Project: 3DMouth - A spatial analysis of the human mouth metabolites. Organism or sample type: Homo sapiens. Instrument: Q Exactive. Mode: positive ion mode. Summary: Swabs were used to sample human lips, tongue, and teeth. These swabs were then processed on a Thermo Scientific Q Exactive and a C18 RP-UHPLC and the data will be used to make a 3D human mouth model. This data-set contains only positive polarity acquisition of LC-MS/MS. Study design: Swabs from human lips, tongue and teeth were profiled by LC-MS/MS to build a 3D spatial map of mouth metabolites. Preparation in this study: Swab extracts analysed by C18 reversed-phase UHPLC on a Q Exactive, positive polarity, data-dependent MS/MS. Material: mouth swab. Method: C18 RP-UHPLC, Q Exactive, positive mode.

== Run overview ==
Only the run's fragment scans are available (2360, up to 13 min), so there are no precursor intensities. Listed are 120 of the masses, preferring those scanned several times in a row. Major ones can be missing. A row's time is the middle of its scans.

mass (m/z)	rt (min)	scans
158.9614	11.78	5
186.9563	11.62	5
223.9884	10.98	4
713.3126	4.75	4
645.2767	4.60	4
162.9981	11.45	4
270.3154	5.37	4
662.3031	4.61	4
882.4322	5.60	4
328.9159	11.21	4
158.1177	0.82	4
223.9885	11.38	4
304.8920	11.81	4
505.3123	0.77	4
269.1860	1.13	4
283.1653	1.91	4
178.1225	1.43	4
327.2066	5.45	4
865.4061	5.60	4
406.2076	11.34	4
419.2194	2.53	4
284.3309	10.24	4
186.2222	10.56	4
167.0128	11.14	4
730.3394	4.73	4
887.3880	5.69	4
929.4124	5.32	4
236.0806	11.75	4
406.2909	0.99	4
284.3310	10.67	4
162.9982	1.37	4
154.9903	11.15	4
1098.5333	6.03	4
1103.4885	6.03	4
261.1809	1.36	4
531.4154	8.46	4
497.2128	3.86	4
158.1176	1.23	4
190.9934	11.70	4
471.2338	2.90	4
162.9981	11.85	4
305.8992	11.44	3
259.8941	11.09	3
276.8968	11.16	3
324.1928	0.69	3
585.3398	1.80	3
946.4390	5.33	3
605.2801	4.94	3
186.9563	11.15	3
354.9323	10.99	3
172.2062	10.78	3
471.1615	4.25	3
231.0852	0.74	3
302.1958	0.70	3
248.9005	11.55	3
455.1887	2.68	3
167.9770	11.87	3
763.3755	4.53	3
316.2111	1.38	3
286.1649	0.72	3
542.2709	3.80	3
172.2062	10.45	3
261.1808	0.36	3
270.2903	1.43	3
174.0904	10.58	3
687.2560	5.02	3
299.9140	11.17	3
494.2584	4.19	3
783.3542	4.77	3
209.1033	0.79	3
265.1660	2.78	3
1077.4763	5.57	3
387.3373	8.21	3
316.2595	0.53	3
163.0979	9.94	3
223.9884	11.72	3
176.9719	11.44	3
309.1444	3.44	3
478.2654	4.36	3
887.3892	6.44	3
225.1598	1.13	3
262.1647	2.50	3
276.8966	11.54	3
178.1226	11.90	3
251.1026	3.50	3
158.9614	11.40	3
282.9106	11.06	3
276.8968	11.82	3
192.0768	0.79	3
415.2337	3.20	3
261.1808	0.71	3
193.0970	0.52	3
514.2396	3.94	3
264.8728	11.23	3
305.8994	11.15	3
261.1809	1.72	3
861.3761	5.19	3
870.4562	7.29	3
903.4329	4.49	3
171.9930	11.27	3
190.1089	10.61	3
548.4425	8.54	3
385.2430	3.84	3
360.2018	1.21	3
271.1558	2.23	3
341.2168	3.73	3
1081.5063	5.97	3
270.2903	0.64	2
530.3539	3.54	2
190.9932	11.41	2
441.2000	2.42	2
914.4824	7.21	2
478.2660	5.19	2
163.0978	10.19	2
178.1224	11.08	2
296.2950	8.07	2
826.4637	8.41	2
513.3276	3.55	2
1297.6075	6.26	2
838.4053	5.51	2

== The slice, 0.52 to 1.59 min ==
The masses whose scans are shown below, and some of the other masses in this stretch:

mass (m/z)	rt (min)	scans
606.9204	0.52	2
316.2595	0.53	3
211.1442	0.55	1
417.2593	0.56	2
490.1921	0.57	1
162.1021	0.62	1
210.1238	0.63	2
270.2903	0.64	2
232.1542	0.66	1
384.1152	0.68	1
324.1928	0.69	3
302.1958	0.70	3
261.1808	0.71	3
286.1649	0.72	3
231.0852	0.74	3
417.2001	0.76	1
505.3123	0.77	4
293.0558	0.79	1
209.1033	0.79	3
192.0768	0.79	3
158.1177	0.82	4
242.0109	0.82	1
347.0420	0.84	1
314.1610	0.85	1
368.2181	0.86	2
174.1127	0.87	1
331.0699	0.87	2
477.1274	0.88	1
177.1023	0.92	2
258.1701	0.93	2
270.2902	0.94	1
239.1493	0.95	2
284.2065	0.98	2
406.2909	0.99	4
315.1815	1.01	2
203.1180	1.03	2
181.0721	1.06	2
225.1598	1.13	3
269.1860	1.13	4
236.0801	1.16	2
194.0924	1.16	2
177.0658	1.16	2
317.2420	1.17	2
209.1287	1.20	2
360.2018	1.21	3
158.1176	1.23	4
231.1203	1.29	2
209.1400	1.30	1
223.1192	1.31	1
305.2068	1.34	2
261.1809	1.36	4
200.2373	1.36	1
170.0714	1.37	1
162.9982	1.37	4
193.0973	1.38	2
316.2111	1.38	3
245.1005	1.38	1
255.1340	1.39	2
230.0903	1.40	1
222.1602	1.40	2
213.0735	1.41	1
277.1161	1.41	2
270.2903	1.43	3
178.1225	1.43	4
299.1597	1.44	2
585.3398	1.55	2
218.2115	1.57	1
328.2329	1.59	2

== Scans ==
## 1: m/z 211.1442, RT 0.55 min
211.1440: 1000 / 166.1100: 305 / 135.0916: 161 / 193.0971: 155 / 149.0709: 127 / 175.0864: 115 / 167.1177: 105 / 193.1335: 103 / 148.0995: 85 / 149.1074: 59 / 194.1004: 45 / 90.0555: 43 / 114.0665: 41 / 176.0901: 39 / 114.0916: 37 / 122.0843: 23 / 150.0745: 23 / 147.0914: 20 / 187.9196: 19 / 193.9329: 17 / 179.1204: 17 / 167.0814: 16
C11H19N2O2+; most likely C11H18N2O2 as [M+H]+. No structure assigned. (p = 0.98).
Structure candidates for C11H18N2O2 [M+H]+, most likely first: 2-[3-(2-hydroxyethylamino)-2-methylanilino]ethanol, Cc1c(NCCO)cccc1NCCO 18%; 2-[4-amino-N-(2-hydroxyethyl)-3-methylanilino]ethanol, Cc1cc(N(CCO)CCO)ccc1N 12%; other 70%
Fragment ions: 90.0555 C3H8NO2+; 114.0916 C6H12NO+; 135.0916 C8H11N2+; 147.0914 C9H11N2+; 148.0995 C9H12N2+•; 149.0709 C8H9N2O+; 149.1074 C9H13N2+; 166.1100 C9H14N2O+•; 167.0814 C8H11N2O2+; 167.1177 C9H15N2O+; 193.1335 C11H17N2O+; 211.1440 C11H19N2O2+ precursor

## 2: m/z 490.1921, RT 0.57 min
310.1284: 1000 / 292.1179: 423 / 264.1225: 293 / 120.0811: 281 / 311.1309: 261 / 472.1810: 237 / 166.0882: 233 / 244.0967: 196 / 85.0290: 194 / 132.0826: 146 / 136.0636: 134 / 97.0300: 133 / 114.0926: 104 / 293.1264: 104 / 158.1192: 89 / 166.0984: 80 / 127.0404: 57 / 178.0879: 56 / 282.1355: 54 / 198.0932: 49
C21H32NO12+; most likely C21H31NO12 as [M+H]+. No structure assigned. (p = 0.97). Class: Carboxylic acids and derivatives.
Structure candidates for C21H31NO12 [M+H]+, most likely first: O=C(O)C(Cc1ccccc1)NCC1(O)OCC(O)C(OC2OC(CO)C(O)C(O)C2O)C1O 24%; O=C(O)C(Cc1ccccc1)NCC1(O)OC(CO)C(OC2OC(CO)C(O)C(O)C2O)C1O (in silico) 6%; other 70%
Fragment ions: 85.0290 C4H5O2+; 114.0926 C6H12NO+; 120.0811 C8H10N+; 127.0404 C6H7O3+; 178.0879 C10H12NO2+; 198.0932 C13H12NO+; 244.0967 C14H14NO3+; 264.1225 C14H18NO4+; 282.1355 C14H20NO5+; 292.1179 C15H18NO5+; 293.1264 C15H19NO5+•; 310.1284 C15H20NO6+; 472.1810 C21H30NO11+

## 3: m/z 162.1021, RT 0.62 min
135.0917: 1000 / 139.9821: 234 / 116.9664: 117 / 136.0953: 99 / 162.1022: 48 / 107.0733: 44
Losses from the precursor: HCN to 135.0917. By mass alone: 135.0917 C8H11N2+. Candidate ion formulas, none certain: C9H12N3+ 0.68. The first would be C9H11N3 as [M+H]+.

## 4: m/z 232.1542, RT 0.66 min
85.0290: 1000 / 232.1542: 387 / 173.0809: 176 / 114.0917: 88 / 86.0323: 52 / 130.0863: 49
Lipid CAR 4:0 (C11H21NO4, [M+H]+), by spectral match. Class: acylcarnitine.
Fragment ions: 85.0290 C4H5O2+; 232.1542 C11H22NO4+ precursor

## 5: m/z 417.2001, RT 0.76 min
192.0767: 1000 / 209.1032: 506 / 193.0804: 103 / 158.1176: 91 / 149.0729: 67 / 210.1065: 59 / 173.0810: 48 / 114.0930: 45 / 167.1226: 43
Ion formula probably C18H25N8O4+. This ion alone may not settle the call. (p = 0.81).
Fragment ions: 158.1176 C8H16NO2+; 192.0767 C9H10N3O2+; 209.1032 C9H13N4O2+

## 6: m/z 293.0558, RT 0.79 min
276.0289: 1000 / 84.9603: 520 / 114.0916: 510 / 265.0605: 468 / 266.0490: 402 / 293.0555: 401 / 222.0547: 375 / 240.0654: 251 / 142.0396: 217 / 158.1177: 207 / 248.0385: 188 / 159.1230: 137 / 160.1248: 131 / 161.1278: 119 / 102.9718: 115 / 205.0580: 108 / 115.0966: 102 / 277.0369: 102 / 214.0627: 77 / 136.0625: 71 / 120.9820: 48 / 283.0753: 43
Reads as iron adduct ion (FeC10H18N2O3Na+). This scan alone may not settle the call. (p = 0.79)

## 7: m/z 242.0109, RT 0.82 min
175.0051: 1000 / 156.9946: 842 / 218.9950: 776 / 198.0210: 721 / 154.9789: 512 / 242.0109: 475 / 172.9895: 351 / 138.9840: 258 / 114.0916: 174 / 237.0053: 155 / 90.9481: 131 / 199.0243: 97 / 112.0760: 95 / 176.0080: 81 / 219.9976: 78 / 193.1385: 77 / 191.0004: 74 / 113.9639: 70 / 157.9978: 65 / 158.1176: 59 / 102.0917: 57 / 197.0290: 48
Reads as iron adduct ion (FeC8H12NO4+). (p = 0.91)

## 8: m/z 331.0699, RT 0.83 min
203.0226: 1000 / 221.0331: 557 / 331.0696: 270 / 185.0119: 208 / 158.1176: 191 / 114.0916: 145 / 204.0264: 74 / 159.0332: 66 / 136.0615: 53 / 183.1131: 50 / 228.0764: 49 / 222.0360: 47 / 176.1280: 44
Losses from the precursor: C6H10O4 to 185.0119. Candidate ion formulas, none certain: C12H16N2O7P+ 0.11.

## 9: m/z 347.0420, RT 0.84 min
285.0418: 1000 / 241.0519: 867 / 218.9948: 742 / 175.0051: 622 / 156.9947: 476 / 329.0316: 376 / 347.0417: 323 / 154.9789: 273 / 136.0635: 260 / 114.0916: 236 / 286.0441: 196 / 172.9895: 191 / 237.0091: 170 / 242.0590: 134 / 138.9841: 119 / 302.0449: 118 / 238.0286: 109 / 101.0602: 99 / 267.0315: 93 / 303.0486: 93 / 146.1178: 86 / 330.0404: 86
Likely metal adduct ion. (p = 0.59)

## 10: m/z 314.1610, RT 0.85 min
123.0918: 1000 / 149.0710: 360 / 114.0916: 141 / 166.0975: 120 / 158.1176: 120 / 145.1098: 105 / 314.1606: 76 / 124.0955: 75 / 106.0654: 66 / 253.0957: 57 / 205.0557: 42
Ion formula probably C16H20N5O2+. This scan alone may not settle the call. (p = 0.79).
Fragment ions: 106.0654 C7H8N+; 114.0916 C6H12NO+; 123.0918 C7H11N2+; 145.1098 C5H13N4O+; 149.0710 C8H9N2O+; 158.1176 C8H16NO2+; 166.0975 C8H12N3O+; 314.1606 C16H20N5O2+ precursor

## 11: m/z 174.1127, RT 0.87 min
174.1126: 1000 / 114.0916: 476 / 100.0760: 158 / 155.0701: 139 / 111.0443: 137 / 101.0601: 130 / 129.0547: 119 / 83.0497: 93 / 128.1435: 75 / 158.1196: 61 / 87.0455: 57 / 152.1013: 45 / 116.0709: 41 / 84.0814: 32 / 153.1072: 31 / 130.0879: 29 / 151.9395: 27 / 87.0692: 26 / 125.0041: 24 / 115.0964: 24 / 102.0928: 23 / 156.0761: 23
C8H16NO3+; most likely C8H15NO3 as [M+H]+. No structure assigned. (p = 0.85).
Fragment ions: 83.0497 C5H7O+; 84.0814 C5H10N+; 100.0760 C5H10NO+; 101.0601 C5H9O2+; 102.0928 C5H12NO+; 111.0443 C6H7O2+; 114.0916 C6H12NO+; 116.0709 C5H10NO2+; 129.0547 C6H9O3+; 174.1126 C8H16NO3+ precursor

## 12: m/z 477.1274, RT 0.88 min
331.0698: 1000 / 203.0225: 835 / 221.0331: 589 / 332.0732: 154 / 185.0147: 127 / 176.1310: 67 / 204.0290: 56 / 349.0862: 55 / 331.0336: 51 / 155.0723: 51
Likely metal adduct ion. (p = 0.73)

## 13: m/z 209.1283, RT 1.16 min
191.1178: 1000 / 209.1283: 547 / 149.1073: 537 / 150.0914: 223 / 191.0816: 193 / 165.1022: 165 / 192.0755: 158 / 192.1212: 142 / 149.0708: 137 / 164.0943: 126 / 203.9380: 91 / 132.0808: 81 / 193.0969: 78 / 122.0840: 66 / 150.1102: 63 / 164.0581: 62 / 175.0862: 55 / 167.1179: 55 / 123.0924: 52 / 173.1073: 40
Ion formula probably C11H17N2O2+. (p = 0.59).
Fragment ions: 123.0924 C7H11N2+; 132.0808 C9H10N+; 149.0708 C8H9N2O+; 149.1073 C9H13N2+; 150.0914 C9H12NO+; 164.0943 C9H12N2O+•; 165.1022 C9H13N2O+; 167.1179 C9H15N2O+; 173.1073 C11H13N2+; 175.0862 C10H11N2O+; 191.1178 C11H15N2O+; 193.0969 C10H13N2O2+; 209.1283 C11H17N2O2+ precursor

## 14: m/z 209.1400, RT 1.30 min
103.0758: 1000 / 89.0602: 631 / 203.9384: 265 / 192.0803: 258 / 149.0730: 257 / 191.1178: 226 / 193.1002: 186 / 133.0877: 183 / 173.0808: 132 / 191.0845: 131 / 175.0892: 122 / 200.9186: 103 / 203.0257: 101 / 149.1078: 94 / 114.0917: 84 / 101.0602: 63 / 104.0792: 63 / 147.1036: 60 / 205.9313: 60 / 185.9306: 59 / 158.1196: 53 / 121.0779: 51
Likely COCCOCCOCCOCCO (C9H20O5, [M+H]+). Some main peaks are unassigned, so the spectrum may be mixed.

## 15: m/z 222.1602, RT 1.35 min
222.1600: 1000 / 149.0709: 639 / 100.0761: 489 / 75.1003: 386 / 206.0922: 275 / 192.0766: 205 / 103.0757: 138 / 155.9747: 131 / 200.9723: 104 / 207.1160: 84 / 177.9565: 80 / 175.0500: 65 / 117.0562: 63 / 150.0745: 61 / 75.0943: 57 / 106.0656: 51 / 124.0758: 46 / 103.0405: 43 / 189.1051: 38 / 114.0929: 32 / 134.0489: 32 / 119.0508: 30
C12H20N3O+; most likely C12H19N3O as [M+H]+. No structure assigned.

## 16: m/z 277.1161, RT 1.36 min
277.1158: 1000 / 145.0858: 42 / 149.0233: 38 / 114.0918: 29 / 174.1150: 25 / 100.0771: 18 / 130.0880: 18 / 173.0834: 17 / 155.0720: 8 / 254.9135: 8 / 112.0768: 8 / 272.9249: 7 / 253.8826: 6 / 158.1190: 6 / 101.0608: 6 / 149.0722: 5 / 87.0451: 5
[M+Na]+ of C12H18N2O4; a weak lead is Cc1ccc(NC(=O)OCCOCCO)cc1N or something close to it. (p = 0.50). Class: Benzene and substituted derivatives. This ion alone may not settle the call.
Fragment ions: 87.0451 C4H7O2+; 100.0771 C5H10NO+; 101.0608 C5H9O2+; 112.0768 C6H10NO+; 114.0918 C6H12NO+; 145.0858 C7H13O3+; 149.0233 C8H5O3+; 149.0722 C8H9N2O+; 158.1190 C8H16NO2+; 174.1150 C11H14N2+•; 277.1158 C12H18N2NaO4+ precursor

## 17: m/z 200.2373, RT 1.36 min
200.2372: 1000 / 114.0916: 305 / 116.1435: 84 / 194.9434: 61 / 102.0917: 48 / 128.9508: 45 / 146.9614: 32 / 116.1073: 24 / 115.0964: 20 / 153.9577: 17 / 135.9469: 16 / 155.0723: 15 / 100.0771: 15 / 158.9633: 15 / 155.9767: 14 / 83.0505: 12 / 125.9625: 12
Ion formula probably C13H30N+.

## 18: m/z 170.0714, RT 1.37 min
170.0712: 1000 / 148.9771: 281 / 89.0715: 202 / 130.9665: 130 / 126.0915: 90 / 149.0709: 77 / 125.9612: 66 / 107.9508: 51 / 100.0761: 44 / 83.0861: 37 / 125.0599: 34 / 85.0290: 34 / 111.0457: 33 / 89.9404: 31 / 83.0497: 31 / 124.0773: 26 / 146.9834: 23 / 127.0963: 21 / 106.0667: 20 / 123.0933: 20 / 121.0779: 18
By mass alone: 89.0715 C3H9N2O+.

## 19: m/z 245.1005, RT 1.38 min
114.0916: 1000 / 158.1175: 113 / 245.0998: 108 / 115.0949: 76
Ion formula probably C10H14N4NaO2+. This scan alone may not settle the call. (p = 0.78).
Fragment ions: 114.0916 C6H12NO+; 245.0998 C10H14N4NaO2+ precursor

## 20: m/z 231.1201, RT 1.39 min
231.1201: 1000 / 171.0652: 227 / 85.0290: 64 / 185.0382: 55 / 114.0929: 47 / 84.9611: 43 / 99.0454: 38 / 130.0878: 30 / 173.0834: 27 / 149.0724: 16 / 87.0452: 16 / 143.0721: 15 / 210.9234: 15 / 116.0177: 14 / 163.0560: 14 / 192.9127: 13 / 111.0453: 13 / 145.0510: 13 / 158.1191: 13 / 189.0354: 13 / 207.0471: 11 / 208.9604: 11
Comes out with scan 14, and together they fit one molecule, C9H20O5, as [M+H]+ there and [M+Na]+ here. So this ion is probably C9H20NaO5+.

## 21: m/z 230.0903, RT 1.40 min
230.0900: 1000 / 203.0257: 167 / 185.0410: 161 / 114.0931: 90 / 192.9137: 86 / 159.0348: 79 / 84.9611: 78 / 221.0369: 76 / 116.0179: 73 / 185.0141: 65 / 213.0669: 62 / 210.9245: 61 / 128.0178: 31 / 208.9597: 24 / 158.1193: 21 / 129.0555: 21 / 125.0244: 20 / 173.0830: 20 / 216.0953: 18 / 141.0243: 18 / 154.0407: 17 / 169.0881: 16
The ion is C10H13N3NaO2+. This ion alone may not settle the call.

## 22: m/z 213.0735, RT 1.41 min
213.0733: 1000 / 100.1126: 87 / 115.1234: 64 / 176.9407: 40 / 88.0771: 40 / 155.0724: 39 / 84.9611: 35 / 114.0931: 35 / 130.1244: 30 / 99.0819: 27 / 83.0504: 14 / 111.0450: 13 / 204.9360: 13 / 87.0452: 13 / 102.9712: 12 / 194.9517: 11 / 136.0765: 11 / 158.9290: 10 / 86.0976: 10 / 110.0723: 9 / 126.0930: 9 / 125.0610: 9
By mass alone: 136.0765 C8H10NO+, 87.0452 C4H7O2+, 83.0504 C5H7O+.

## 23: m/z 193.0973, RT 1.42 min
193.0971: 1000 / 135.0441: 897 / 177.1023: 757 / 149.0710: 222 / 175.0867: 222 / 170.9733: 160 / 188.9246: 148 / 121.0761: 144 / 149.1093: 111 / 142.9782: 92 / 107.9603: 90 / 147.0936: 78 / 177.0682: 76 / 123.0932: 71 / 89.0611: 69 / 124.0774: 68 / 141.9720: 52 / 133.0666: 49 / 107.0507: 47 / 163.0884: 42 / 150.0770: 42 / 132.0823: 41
Ion formula probably C10H13N2O2+. This spectrum alone may not be enough to confirm it. (p = 0.60).
Fragment ions: 121.0761 C7H9N2+; 132.0823 C9H10N+; 135.0441 C8H7O2+; 149.0710 C8H9N2O+; 175.0867 C10H11N2O+; 193.0971 C10H13N2O2+ precursor

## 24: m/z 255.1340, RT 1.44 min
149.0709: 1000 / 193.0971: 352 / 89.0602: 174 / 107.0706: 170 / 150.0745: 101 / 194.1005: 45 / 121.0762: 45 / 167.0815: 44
Comes out with scan 16, and the two masses fit one molecule, C12H18N2O4, as [M+Na]+ there and [M+H]+ here. [M+H]+ of C12H18N2O4; a weak lead is Cc1ccc(NC(=O)OCCOCCO)cc1N or something close to it. (p = 0.51). Class: Benzene and substituted derivatives.
Structure candidates for C12H18N2O4 [M+H]+, most likely first: Cc1ccc(NC(=O)OCCOCCO)cc1N 39%; Cc1ccc(N)cc1NC(=O)OCCOCCO 21%; Cc1c(N)cccc1NC(=O)OCCOCCO 15%; other 25%
Fragment ions: 89.0602 C4H9O2+; 107.0706 C4H11O3+; 121.0762 C7H9N2+; 149.0709 C8H9N2O+; 167.0815 C8H11N2O2+; 193.0971 C10H13N2O2+

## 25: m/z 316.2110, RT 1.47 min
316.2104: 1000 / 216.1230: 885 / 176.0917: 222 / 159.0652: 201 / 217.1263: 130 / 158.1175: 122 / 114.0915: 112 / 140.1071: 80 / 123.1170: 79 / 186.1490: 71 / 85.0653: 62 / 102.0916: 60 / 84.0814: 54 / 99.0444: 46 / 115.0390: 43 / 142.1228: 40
Candidate ion formulas, none certain: C16H30NO5+ 0.55. The first would be C16H29NO5 as [M+H]+. Under C16H30NO5+: fragments: 216.1230 C10H18NO4+, 186.1490 C10H20NO2+, 176.0917 C7H14NO4+, 159.0652 C7H11O4+, 158.1175 C8H16NO2+, 142.1228 C8H16NO+, 140.1071 C8H14NO+, 123.1170 C9H15+, 115.0390 C5H7O3+, 114.0915 C6H12NO+, 102.0916 C5H12NO+, 99.0444 C5H7O2+, 85.0653 C5H9O+, 84.0814 C5H10N+.

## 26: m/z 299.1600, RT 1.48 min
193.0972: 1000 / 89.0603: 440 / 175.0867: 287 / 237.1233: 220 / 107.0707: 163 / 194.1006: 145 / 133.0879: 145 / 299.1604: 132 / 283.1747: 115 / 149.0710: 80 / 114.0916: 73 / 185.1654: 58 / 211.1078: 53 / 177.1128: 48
Ion formula probably C14H23N2O5+. This scan alone may not settle the call. (p = 0.78).
Fragment ions: 89.0603 C4H9O2+; 107.0707 C4H11O3+; 114.0916 C6H12NO+; 149.0710 C8H9N2O+; 177.1128 C8H17O4+; 185.1654 C10H21N2O+; 193.0972 C10H13N2O2+; 211.1078 C10H15N2O3+; 237.1233 C12H17N2O3+; 299.1604 C14H23N2O5+ precursor

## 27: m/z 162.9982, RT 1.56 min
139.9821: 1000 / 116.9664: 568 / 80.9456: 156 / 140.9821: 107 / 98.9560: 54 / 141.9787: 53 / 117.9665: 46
Likely inorganic or metal-containing ion. (p = 0.80)

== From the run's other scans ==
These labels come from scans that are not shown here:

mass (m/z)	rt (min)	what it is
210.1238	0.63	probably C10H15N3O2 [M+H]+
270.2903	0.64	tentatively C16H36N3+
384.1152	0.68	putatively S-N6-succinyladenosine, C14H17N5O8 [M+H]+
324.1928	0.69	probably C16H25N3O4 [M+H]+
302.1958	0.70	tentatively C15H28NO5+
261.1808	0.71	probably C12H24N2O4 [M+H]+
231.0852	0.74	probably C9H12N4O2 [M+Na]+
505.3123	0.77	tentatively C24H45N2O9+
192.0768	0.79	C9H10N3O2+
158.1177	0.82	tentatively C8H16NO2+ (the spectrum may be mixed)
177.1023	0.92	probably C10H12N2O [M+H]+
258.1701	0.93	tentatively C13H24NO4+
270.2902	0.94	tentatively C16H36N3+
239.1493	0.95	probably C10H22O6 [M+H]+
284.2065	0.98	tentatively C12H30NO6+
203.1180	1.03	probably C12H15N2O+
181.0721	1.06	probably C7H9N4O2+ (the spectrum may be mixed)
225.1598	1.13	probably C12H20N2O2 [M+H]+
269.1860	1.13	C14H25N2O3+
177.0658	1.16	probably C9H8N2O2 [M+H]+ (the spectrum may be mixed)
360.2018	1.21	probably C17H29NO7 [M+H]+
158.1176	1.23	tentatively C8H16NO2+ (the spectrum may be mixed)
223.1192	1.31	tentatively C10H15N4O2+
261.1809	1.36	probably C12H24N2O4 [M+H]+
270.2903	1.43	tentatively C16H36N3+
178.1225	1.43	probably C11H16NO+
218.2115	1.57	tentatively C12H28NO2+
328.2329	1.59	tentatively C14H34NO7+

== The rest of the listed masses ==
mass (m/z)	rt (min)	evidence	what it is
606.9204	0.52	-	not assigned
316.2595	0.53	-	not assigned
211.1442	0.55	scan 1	probably C11H18N2O2 [M+H]+
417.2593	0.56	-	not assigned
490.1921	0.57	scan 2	probably C21H31NO12 [M+H]+
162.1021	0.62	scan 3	not assigned
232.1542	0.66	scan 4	putatively CAR 4:0, C11H21NO4 [M+H]+
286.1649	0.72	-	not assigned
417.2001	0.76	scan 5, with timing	probably [2M+H]+ of the molecule that gives 231.0852 (C9H12N4O2)
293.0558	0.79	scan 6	probably an iron adduct ion
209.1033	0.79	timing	probably [M+H]+ of the molecule that gives 231.0852 (C9H12N4O2)
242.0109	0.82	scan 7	probably an iron adduct ion
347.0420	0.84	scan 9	probably a metal adduct ion
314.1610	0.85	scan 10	tentatively C16H20N5O2+
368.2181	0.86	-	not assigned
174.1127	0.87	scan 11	probably C8H15NO3 [M+H]+
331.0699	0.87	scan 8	not assigned
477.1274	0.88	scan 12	probably a metal adduct ion
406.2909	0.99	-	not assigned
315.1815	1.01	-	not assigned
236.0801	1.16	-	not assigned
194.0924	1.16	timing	probably [M+NH4]+ of the molecule that gives 177.0658 (C9H8N2O2)
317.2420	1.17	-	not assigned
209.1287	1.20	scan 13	tentatively C11H17N2O2+
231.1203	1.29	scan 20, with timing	probably [M+Na]+ of the molecule that gives 209.1400 (likely COCCOCCOCCOCCO), usually a lab contaminant
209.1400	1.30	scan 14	likely COCCOCCOCCOCCO, C9H20O5 [M+H]+ (the spectrum may be mixed), usually a lab contaminant
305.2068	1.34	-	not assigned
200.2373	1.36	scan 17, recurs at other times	tentatively C13H30N+ (perhaps background, or a peak's tail)
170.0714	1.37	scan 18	not assigned
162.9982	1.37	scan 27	probably an inorganic or metal-containing ion
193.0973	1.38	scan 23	tentatively C10H13N2O2+
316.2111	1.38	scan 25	not assigned
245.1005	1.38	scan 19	tentatively C10H14N4NaO2+
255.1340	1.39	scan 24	tentatively Cc1ccc(NC(=O)OCCOCCO)cc1N or an isomer, C12H18N2O4 [M+H]+
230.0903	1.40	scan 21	probably C10H13N3NaO2+
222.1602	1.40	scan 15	probably C12H19N3O [M+H]+
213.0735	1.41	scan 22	not assigned
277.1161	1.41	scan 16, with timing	probably [M+Na]+ of the molecule that gives 255.1340 (tentatively Cc1ccc(NC(=O)OCCOCCO)cc1N or an isomer)
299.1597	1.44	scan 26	tentatively C14H23N2O5+
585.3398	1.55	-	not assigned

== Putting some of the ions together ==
- At 0.74 min, 3 masses probably come from one molecule, C9H12N4O2: 231.0852 [M+Na]+, 209.1033 [M+H]+ and 417.2001 [2M+H]+.
- At 1.16 min, 2 masses probably come from one molecule, C9H8N2O2: 177.0658 [M+H]+ and 194.0924 [M+NH4]+.
- At 1.30 min, 2 masses probably come from one molecule, likely COCCOCCOCCOCCO (C9H20O5), usually a lab contaminant: 209.1400 [M+H]+ and 231.1203 [M+Na]+.
- At 1.39 min, 2 masses probably come from one molecule, tentatively Cc1ccc(NC(=O)OCCOCCO)cc1N or an isomer (C12H18N2O4): 255.1340 [M+H]+ and 277.1161 [M+Na]+.